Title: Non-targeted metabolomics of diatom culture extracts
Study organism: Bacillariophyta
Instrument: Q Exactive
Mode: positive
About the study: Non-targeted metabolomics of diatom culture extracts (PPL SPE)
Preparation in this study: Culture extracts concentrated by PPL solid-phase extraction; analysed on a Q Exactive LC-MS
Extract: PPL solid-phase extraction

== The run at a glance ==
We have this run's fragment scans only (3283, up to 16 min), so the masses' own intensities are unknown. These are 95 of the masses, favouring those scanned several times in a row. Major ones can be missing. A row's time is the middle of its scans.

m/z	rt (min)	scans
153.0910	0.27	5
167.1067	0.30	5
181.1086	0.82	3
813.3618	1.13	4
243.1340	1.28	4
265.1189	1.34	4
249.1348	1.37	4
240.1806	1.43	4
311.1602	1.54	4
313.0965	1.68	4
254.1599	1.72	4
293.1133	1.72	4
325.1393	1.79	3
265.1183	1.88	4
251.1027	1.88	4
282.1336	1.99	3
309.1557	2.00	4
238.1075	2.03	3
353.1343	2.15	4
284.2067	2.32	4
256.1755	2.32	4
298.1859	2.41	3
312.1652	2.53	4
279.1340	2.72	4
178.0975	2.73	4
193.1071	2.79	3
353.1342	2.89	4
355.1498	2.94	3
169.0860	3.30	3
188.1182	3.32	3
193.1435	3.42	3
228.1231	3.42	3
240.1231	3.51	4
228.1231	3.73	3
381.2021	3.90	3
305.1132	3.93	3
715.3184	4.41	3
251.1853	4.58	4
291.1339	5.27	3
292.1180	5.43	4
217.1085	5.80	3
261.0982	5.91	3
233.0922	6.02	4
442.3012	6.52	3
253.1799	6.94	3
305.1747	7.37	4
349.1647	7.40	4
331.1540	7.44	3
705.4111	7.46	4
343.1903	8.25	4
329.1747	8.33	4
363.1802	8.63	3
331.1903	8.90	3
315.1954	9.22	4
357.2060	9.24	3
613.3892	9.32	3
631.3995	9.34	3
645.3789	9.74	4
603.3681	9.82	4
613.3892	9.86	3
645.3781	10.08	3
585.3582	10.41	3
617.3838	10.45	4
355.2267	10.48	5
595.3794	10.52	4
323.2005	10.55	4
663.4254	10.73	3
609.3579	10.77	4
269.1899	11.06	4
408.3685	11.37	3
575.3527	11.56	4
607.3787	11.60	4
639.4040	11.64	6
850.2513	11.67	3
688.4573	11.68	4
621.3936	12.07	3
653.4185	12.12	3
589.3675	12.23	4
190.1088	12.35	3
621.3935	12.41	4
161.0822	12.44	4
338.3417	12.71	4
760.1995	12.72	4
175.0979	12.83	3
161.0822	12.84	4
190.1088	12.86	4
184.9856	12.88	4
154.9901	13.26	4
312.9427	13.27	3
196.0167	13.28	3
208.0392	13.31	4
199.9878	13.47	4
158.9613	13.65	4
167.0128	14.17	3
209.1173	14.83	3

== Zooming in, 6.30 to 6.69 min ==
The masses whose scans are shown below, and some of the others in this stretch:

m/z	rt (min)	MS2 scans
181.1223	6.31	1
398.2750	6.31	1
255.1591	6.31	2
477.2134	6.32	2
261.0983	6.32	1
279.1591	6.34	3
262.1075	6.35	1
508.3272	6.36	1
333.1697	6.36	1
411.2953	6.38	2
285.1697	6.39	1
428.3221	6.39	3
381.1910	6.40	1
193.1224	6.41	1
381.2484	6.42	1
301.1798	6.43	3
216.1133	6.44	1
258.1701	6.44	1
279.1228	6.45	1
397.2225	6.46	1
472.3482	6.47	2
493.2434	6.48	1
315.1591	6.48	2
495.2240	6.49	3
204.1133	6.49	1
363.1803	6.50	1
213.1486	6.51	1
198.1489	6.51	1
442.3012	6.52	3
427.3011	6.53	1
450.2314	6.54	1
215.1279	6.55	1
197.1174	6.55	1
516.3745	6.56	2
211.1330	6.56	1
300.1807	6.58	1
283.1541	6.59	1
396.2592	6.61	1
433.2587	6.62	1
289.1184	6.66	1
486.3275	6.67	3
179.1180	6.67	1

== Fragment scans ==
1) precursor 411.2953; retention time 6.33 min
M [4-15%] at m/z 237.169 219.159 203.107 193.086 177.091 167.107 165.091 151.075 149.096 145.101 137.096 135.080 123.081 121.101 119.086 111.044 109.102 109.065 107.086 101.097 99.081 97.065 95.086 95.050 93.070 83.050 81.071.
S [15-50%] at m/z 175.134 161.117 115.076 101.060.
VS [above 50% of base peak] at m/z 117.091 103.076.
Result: Ion C20H43O8+, likely [M+H]+ of C20H42O8; structure open.
Peaks: 81.071 C6H9+; 83.050 C5H7O+; 93.070 C7H9+; 95.050 C6H7O+; 95.086 C7H11+; 97.065 C6H9O+; 99.081 C6H11O+; 101.060 C5H9O2+; 101.097 C6H13O+; 103.076 C5H11O2+; 107.086 C8H11+; 109.065 C7H9O+; 109.102 C8H13+; 111.044 C6H7O2+; 115.076 C6H11O2+; 117.091 C6H13O2+; 119.086 C9H11+; 137.096 C9H13O+; 151.075 C9H11O2+; 161.117 C8H17O3+; 165.091 C10H13O2+; 167.107 C10H15O2+; 175.134 C9H19O3+; 177.091 C11H13O2+; 193.086 C11H13O3+; 203.107 C13H15O2+; 219.159 C11H23O4+; 237.169 C11H25O5+
Chance of each structure for C20H42O8 [M+H]+: CC(O)COC(C)COC(C)COC(C)COC(C)COC(C)COCCO (in silico): 0.06; CC(CO)OCC(C)OCC(C)OCC(C)OCC(C)OCC(C)OCCO (in silico): 0.05; CCOCC(O)COC(C)COC(C)COC(C)COC(C)COC(C)CO: 0.03; none of these: 0.86

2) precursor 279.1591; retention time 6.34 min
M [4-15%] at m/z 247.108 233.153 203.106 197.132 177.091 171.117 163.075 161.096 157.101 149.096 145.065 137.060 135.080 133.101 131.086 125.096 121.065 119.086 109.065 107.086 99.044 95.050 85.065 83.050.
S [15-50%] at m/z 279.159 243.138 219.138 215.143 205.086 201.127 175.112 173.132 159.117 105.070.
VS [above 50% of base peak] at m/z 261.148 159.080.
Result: Ion C16H23O4+, likely [M+H]+ of C16H22O4; structure open.
Peaks: 83.050 C5H7O+; 85.065 C5H9O+; 95.050 C6H7O+; 99.044 C5H7O2+; 105.070 C8H9+; 107.086 C8H11+; 109.065 C7H9O+; 119.086 C9H11+; 121.065 C8H9O+; 125.096 C8H13O+; 131.086 C10H11+; 137.060 C8H9O2+; 145.065 C10H9O+; 157.101 C12H13+; 159.080 C11H11O+; 159.117 C12H15+; 161.096 C11H13O+; 163.075 C10H11O2+; 171.117 C13H15+; 173.132 C13H17+; 175.112 C12H15O+; 177.091 C11H13O2+; 197.132 C15H17+; 201.127 C14H17O+ (C2H6O3 lost); 203.106 C13H15O2+ (C3H8O2 lost); 205.086 C12H13O3+ (C4H10O lost); 215.143 C15H19O+ (CH2O2 + H2O lost); 219.138 C14H19O2+ (C2H4O2 lost); 233.153 C15H21O2+ (CH2O2 lost); 243.138 C16H19O2+ (2 H2O lost); 261.148 C16H21O3+ (H2O lost); 279.159 C16H23O4+ precursor

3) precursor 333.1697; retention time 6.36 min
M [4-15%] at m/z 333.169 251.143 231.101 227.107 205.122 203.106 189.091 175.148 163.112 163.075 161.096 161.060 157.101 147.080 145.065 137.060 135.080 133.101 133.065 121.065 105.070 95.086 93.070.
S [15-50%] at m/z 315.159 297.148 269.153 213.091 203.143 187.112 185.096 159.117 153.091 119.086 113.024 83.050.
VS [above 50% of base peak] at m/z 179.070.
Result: Composition C19H25O5+; not identified further.
Peaks: 83.050 C5H7O+; 93.070 C7H9+; 95.086 C7H11+; 105.070 C8H9+; 113.024 C5H5O3+; 119.086 C9H11+; 121.065 C8H9O+; 133.065 C9H9O+; 137.060 C8H9O2+; 145.065 C10H9O+; 147.080 C10H11O+; 153.091 C9H13O2+; 157.101 C12H13+; 159.117 C12H15+; 161.060 C10H9O2+; 161.096 C11H13O+; 163.075 C10H11O2+; 163.112 C11H15O+; 175.148 C13H19+; 179.070 C10H11O3+; 185.096 C13H13O+; 187.112 C13H15O+; 189.091 C12H13O2+; 203.106 C13H15O2+; 203.143 C14H19O+; 205.122 C13H17O2+; 213.091 C14H13O2+; 227.107 C15H15O2+; 231.101 C14H15O3+; 251.143 C18H19O+; 269.153 C18H21O2+ (CH2O2 + H2O lost); 297.148 C19H21O3+ (2 H2O lost); 315.159 C19H23O4+ (H2O lost); 333.169 C19H25O5+ precursor

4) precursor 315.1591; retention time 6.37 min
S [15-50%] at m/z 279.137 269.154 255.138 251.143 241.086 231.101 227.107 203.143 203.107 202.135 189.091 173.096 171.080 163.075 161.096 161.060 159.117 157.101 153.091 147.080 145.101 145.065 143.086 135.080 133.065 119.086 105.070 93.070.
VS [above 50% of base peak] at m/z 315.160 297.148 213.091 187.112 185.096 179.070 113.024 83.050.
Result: Composition C19H23O4+; not identified further.
Peaks: 83.050 C5H7O+; 93.070 C7H9+; 105.070 C8H9+; 113.024 C5H5O3+; 119.086 C9H11+; 133.065 C9H9O+; 143.086 C11H11+; 145.065 C10H9O+; 147.080 C10H11O+; 153.091 C9H13O2+; 157.101 C12H13+; 159.117 C12H15+; 161.060 C10H9O2+; 161.096 C11H13O+; 163.075 C10H11O2+; 171.080 C12H11O+; 173.096 C12H13O+; 179.070 C10H11O3+; 185.096 C13H13O+; 187.112 C13H15O+; 189.091 C12H13O2+; 202.135 C14H18O+•; 203.107 C13H15O2+; 203.143 C14H19O+; 213.091 C14H13O2+; 227.107 C15H15O2+ (C4H8O2 lost); 231.101 C14H15O3+ (C5H8O lost); 241.086 C15H13O3+ (C4H10O lost); 251.143 C18H19O+ (CH2O2 + H2O lost); 255.138 C17H19O2+ (C2H4O2 lost); 269.154 C18H21O2+ (CH2O2 lost); 279.137 C19H19O2+ (2 H2O lost); 297.148 C19H21O3+ (H2O lost); 315.160 C19H23O4+ precursor

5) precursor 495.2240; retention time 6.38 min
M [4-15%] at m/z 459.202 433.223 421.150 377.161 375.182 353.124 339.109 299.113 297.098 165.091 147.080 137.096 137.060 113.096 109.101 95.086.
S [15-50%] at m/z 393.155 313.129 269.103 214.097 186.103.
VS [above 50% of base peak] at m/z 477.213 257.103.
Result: Ion C26H31N4O6+, likely [M+H]+ of C26H30N4O6; structure open. Likely class: Pteridines and derivatives.
Peaks: 95.086 C7H11+; 109.101 C8H13+; 113.096 C7H13O+; 137.060 C8H9O2+; 137.096 C9H13O+; 147.080 C10H11O+; 165.091 C10H13O2+; 186.103 C11H12N3+; 214.097 C12H12N3O+; 297.098 C15H13N4O3+; 299.113 C15H15N4O3+; 313.129 C16H17N4O3+; 339.109 C17H15N4O4+; 353.124 C18H17N4O4+; 377.161 C21H21N4O3+; 393.155 C21H21N4O4+; 421.150 C22H21N4O5+ (C4H10O lost); 433.223 C25H29N4O3+ (CH2O3 lost); 459.202 C26H27N4O4+ (2 H2O lost); 477.213 C26H29N4O5+ (H2O lost)

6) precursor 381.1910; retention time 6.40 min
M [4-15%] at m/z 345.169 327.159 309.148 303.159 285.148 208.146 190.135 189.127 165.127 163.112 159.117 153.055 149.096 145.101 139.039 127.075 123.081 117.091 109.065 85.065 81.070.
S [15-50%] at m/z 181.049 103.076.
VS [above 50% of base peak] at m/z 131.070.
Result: Ion C20H29O7+, likely [M+H]+ of C20H28O7; structure open.
Peaks: 81.070 C6H9+; 85.065 C5H9O+; 103.076 C5H11O2+; 109.065 C7H9O+; 117.091 C6H13O2+; 127.075 C7H11O2+; 131.070 C6H11O3+; 139.039 C7H7O3+; 153.055 C8H9O3+; 159.117 C12H15+; 163.112 C11H15O+; 165.127 C11H17O+; 181.049 C9H9O4+; 189.127 C13H17O+; 285.148 C18H21O3+; 303.159 C18H23O4+ (C2H6O3 lost); 309.148 C20H21O3+; 327.159 C20H23O4+ (3 H2O lost); 345.169 C20H25O5+ (2 H2O lost)

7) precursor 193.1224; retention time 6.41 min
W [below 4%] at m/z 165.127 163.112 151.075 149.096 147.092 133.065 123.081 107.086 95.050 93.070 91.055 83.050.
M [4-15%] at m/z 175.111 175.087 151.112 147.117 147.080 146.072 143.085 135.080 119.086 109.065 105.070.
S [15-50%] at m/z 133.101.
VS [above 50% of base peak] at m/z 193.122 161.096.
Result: Composition C12H17O2+; not identified further.
Peaks: 83.050 C5H7O+; 91.055 C7H7+; 93.070 C7H9+; 95.050 C6H7O+ (C6H10O lost); 105.070 C8H9+ (C4H8O2 lost); 107.086 C8H11+ (C4H6O2 lost); 109.065 C7H9O+ (C5H8O lost); 119.086 C9H11+ (C3H6O2 lost); 133.065 C9H9O+ (C3H8O lost); 143.085 C11H11+; 147.080 C10H11O+ (C2H6O lost); 147.117 C11H15+ (CH2O2 lost); 151.075 C9H11O2+ (C3H6 lost); 151.112 C10H15O+ (C2H2O lost); 161.096 C11H13O+ (CH4O lost); 163.112 C11H15O+ (CH2O lost); 165.127 C11H17O+ (CO lost); 175.111 C12H15O+ (H2O lost); 193.122 C12H17O2+ precursor

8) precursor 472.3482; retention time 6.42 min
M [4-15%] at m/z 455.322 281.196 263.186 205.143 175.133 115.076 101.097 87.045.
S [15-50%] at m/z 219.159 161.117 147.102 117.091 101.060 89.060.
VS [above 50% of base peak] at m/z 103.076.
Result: Ion C22H50NO9+, likely [M+NH4]+ of C22H46O9; structure open. Likely class: Organooxygen compounds.
Peaks: 87.045 C4H7O2+; 89.060 C4H9O2+; 101.060 C5H9O2+; 101.097 C6H13O+; 103.076 C5H11O2+; 115.076 C6H11O2+; 117.091 C6H13O2+; 147.102 C7H15O3+; 161.117 C8H17O3+; 175.133 C9H19O3+; 205.143 C10H21O4+; 219.159 C11H23O4+; 281.196 C13H29O6+; 455.322 C22H47O9+ (NH3 lost)

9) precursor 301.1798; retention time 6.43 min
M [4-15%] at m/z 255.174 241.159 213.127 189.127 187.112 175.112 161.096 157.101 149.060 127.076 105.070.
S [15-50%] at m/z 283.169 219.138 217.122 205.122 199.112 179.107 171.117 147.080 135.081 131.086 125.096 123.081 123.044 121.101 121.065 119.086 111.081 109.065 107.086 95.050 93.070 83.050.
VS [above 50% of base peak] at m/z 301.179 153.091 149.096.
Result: Composition C19H25O3+; not identified further.
Peaks: 83.050 C5H7O+; 93.070 C7H9+; 95.050 C6H7O+; 105.070 C8H9+; 107.086 C8H11+; 109.065 C7H9O+; 111.081 C7H11O+; 119.086 C9H11+; 121.065 C8H9O+; 123.044 C7H7O2+; 125.096 C8H13O+; 127.076 C7H11O2+; 131.086 C10H11+; 147.080 C10H11O+; 149.060 C9H9O2+; 153.091 C9H13O2+; 157.101 C12H13+; 161.096 C11H13O+; 171.117 C13H15+; 175.112 C12H15O+; 179.107 C11H15O2+; 187.112 C13H15O+; 189.127 C13H17O+; 199.112 C14H15O+; 205.122 C13H17O2+ (C6H8O lost); 213.127 C15H17O+ (C4H8O2 lost); 217.122 C14H17O2+ (C5H8O lost); 219.138 C14H19O2+ (C5H6O lost); 241.159 C17H21O+ (C2H4O2 lost); 255.174 C18H23O+ (CH2O2 lost); 283.169 C19H23O2+ (H2O lost); 301.179 C19H25O3+ precursor

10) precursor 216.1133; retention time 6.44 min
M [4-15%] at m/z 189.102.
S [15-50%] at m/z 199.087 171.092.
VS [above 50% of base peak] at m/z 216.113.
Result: Ion C12H14N3O+, likely [M+H]+ of C12H13N3O; structure open.
Peaks: 171.092 C11H11N2+ (CH3NO lost); 189.102 C11H13N2O+ (HCN lost); 199.087 C12H11N2O+ (NH3 lost); 216.113 C12H14N3O+ precursor

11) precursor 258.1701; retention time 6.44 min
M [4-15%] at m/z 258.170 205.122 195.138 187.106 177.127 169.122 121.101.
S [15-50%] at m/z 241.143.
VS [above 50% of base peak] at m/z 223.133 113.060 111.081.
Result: Composition C13H24NO4+; not identified further. Likely class: Lactones.
Peaks: 111.081 C7H11O+; 113.060 C6H9O2+; 169.122 C10H17O2+ (C3H7NO2 lost); 177.127 C12H17O+; 195.138 C12H19O2+ (CH5NO2 lost); 205.122 C13H17O2+ (2 H2O + NH3 lost); 223.133 C13H19O3+ (H2O + NH3 lost); 241.143 C13H21O4+ (NH3 lost); 258.170 C13H24NO4+ precursor

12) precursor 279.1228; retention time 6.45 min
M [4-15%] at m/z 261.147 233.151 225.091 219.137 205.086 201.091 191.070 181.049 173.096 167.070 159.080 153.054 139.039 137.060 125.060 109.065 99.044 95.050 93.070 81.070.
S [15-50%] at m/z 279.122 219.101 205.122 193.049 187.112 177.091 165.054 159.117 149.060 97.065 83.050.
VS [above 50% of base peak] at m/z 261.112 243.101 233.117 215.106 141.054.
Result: Composition C15H19O5+; not identified further.
Peaks: 81.070 C6H9+; 83.050 C5H7O+; 93.070 C7H9+; 95.050 C6H7O+; 97.065 C6H9O+; 99.044 C5H7O2+; 109.065 C7H9O+; 125.060 C7H9O2+; 137.060 C8H9O2+; 139.039 C7H7O3+; 141.054 C7H9O3+; 149.060 C9H9O2+; 153.054 C8H9O3+; 159.080 C11H11O+; 159.117 C12H15+; 165.054 C9H9O3+; 167.070 C9H11O3+; 173.096 C12H13O+; 177.091 C11H13O2+; 181.049 C9H9O4+ (C6H10O lost); 187.112 C13H15O+ (C2H4O4 lost); 191.070 C11H11O3+ (C4H8O2 lost); 193.049 C10H9O4+ (C5H10O lost); 201.091 C13H13O2+ (C2H6O3 lost); 205.086 C12H13O3+ (C3H6O2 lost); 205.122 C13H17O2+ (C2H2O3 lost); 215.106 C14H15O2+ (CH2O2 + H2O lost); 219.101 C13H15O3+ (C2H4O2 lost); 225.091 C15H13O2+ (3 H2O lost); 233.117 C14H17O3+ (CH2O2 lost); 243.101 C15H15O3+ (2 H2O lost); 261.112 C15H17O4+ (H2O lost); 279.122 C15H19O5+ precursor

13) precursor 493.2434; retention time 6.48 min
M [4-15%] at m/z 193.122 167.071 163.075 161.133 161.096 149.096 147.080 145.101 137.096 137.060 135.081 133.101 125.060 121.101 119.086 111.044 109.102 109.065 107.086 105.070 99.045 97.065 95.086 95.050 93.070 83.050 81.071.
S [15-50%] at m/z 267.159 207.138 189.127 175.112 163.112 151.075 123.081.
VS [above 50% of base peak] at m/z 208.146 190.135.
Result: Composition C26H37O9+; not identified further.
Peaks: 81.071 C6H9+; 83.050 C5H7O+; 93.070 C7H9+; 95.050 C6H7O+; 95.086 C7H11+; 97.065 C6H9O+; 99.045 C5H7O2+; 105.070 C8H9+; 107.086 C8H11+; 109.065 C7H9O+; 109.102 C8H13+; 111.044 C6H7O2+; 119.086 C9H11+; 125.060 C7H9O2+; 137.060 C8H9O2+; 137.096 C9H13O+; 147.080 C10H11O+; 151.075 C9H11O2+; 161.096 C11H13O+; 161.133 C12H17+; 163.075 C10H11O2+; 163.112 C11H15O+; 167.071 C9H11O3+; 175.112 C12H15O+; 189.127 C13H17O+; 190.135 C13H18O+•; 193.122 C12H17O2+; 207.138 C13H19O2+; 208.146 C13H20O2+•; 267.159 C15H23O4+

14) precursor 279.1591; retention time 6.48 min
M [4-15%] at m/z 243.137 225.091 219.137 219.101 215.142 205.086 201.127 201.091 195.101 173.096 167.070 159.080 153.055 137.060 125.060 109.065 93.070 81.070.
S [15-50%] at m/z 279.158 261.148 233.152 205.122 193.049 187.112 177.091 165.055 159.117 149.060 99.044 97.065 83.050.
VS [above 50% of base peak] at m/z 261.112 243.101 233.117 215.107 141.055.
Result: Composition C16H23O4+; not identified further.
Peaks: 81.070 C6H9+; 83.050 C5H7O+; 93.070 C7H9+; 97.065 C6H9O+; 99.044 C5H7O2+; 109.065 C7H9O+; 125.060 C7H9O2+; 137.060 C8H9O2+; 141.055 C7H9O3+; 149.060 C9H9O2+; 153.055 C8H9O3+; 159.080 C11H11O+; 159.117 C12H15+; 165.055 C9H9O3+; 167.070 C9H11O3+; 173.096 C12H13O+; 177.091 C11H13O2+; 187.112 C13H15O+ (C3H8O3 lost); 193.049 C10H9O4+ (C6H14 lost); 195.101 C11H15O3+ (C5H8O lost); 201.091 C13H13O2+; 201.127 C14H17O+ (C2H6O3 lost); 205.086 C12H13O3+ (C4H10O lost); 205.122 C13H17O2+ (C3H6O2 lost); 215.107 C14H15O2+; 215.142 C15H19O+ (CH2O2 + H2O lost); 219.101 C13H15O3+ (C3H8O lost); 219.137 C14H19O2+ (C2H4O2 lost); 233.117 C14H17O3+ (C2H6O lost); 279.158 C16H23O4+ precursor

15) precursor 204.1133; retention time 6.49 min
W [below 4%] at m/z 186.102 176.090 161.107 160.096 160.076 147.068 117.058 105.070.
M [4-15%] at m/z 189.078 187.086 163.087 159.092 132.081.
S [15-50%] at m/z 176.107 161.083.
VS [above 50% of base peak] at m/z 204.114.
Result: Composition C11H14N3O+; not identified further.
Peaks: 105.070 C8H9+ (C3H5N3O lost); 132.081 C9H10N+ (C2H4N2O lost); 159.092 C10H11N2+ (CH3NO lost); 160.076 C10H10NO+ (CH4N2 lost); 161.083 C10H11NO+•; 161.107 C10H13N2+ (HNCO lost); 163.087 C9H11N2O+ (C2H3N lost); 186.102 C11H12N3+ (H2O lost); 187.086 C11H11N2O+ (NH3 lost); 204.114 C11H14N3O+ precursor

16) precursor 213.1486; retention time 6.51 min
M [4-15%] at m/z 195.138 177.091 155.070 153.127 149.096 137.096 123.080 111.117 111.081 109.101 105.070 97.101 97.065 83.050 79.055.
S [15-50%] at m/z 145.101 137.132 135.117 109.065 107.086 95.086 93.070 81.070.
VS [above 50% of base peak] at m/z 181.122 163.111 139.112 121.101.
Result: Ion C12H21O3+, likely [M+H]+ of C12H20O3; structure open.
Peaks: 79.055 C6H7+; 81.070 C6H9+; 83.050 C5H7O+; 93.070 C7H9+; 95.086 C7H11+; 97.065 C6H9O+; 97.101 C7H13+; 105.070 C8H9+; 107.086 C8H11+; 109.065 C7H9O+; 109.101 C8H13+; 111.081 C7H11O+; 111.117 C8H15+; 135.117 C10H15+ (C2H6O3 lost); 137.096 C9H13O+ (C3H8O2 lost); 137.132 C10H17+ (C2H4O3 lost); 139.112 C9H15O+ (C3H6O2 lost); 153.127 C10H17O+ (C2H4O2 lost); 155.070 C8H11O3+ (C4H10 lost); 163.111 C11H15O+; 181.122 C11H17O2+ (CH4O lost); 195.138 C12H19O2+ (H2O lost)

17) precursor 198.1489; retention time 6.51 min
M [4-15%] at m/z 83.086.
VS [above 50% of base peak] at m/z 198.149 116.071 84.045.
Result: Composition C11H20NO2+; not identified further.
Peaks: 83.086 C6H11+; 84.045 C4H6NO+; 116.071 C5H10NO2+ (C6H10 lost); 198.149 C11H20NO2+ precursor

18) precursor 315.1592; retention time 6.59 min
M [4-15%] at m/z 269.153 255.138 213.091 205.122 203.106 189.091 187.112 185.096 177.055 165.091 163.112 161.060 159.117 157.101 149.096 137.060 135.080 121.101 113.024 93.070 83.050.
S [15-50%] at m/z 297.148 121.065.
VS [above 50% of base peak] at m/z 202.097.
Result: Composition C19H23O4+; not identified further.

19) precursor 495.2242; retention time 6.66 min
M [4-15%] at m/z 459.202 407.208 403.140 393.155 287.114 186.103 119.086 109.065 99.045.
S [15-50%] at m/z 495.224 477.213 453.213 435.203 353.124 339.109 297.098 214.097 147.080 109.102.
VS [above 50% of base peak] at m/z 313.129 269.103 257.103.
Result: Ion C26H31N4O6+, likely [M+H]+ of C26H30N4O6; structure open.
Peaks: 99.045 C5H7O2+; 109.065 C7H9O+; 109.102 C8H13+; 119.086 C9H11+; 147.080 C10H11O+; 186.103 C11H12N3+; 214.097 C12H12N3O+; 257.103 C13H13N4O2+; 269.103 C14H13N4O2+; 287.114 C14H15N4O3+; 297.098 C15H13N4O3+; 313.129 C16H17N4O3+; 339.109 C17H15N4O4+; 353.124 C18H17N4O4+; 393.155 C21H21N4O4+; 407.208 C23H27N4O3+ (C3H4O3 lost); 435.203 C24H27N4O4+ (C2H4O2 lost); 453.213 C24H29N4O5+ (C2H2O lost); 459.202 C26H27N4O4+ (2 H2O lost); 477.213 C26H29N4O5+ (H2O lost); 495.224 C26H31N4O6+ precursor

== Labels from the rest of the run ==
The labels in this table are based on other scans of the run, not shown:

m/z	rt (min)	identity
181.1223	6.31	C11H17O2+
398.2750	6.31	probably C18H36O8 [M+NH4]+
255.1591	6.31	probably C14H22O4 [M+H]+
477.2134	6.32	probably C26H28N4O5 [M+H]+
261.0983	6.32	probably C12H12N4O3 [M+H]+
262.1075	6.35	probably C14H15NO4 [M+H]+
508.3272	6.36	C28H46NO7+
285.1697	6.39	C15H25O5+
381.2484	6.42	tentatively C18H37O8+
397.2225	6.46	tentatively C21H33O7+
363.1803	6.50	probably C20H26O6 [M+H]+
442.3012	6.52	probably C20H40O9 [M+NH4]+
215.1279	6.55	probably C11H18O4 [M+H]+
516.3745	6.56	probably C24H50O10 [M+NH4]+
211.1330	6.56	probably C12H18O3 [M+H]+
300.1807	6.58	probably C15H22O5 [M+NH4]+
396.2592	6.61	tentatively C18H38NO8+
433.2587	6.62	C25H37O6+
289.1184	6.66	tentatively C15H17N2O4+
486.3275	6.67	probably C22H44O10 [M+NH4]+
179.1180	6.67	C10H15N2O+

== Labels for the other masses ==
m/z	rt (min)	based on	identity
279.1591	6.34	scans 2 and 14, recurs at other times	probably C16H22O4 [M+H]+ (perhaps background, or a peak's tail)
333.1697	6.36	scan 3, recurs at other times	C19H25O5+ (perhaps background, or a peak's tail)
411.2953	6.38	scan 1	probably C20H42O8 [M+H]+
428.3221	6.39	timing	probably [M+NH4]+ of the molecule that gives 411.2953 (C20H42O8)
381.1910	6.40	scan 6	probably C20H28O7 [M+H]+
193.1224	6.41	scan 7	C12H17O2+
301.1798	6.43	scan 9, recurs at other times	C19H25O3+ (perhaps background, or a peak's tail)
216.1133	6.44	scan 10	probably C12H13N3O [M+H]+
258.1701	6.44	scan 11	C13H24NO4+
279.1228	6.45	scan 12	C15H19O5+
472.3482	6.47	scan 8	probably C22H46O9 [M+NH4]+
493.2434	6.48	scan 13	C26H37O9+
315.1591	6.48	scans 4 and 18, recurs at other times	C19H23O4+ (perhaps background, or a peak's tail)
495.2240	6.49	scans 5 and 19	probably C26H30N4O6 [M+H]+
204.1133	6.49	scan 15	C11H14N3O+
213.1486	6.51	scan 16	probably C12H20O3 [M+H]+
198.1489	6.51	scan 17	C11H20NO2+
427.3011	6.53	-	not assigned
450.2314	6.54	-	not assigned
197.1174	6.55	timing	probably [M+H-H2O]+ of the molecule that gives 215.1279 (C11H18O4)
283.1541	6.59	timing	probably [M+H]+ of the molecule that gives 300.1807 (C15H22O5)

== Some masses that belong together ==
- At 6.38 min, 2 masses probably come from one molecule, C20H42O8: 411.2953 [M+H]+ and 428.3221 [M+NH4]+.
- At 6.55 min, 2 masses probably come from one molecule, C11H18O4: 215.1279 [M+H]+ and 197.1174 [M+H-H2O]+.
- At 6.58 min, 2 masses probably come from one molecule, C15H22O5: 300.1807 [M+NH4]+ and 283.1541 [M+H]+.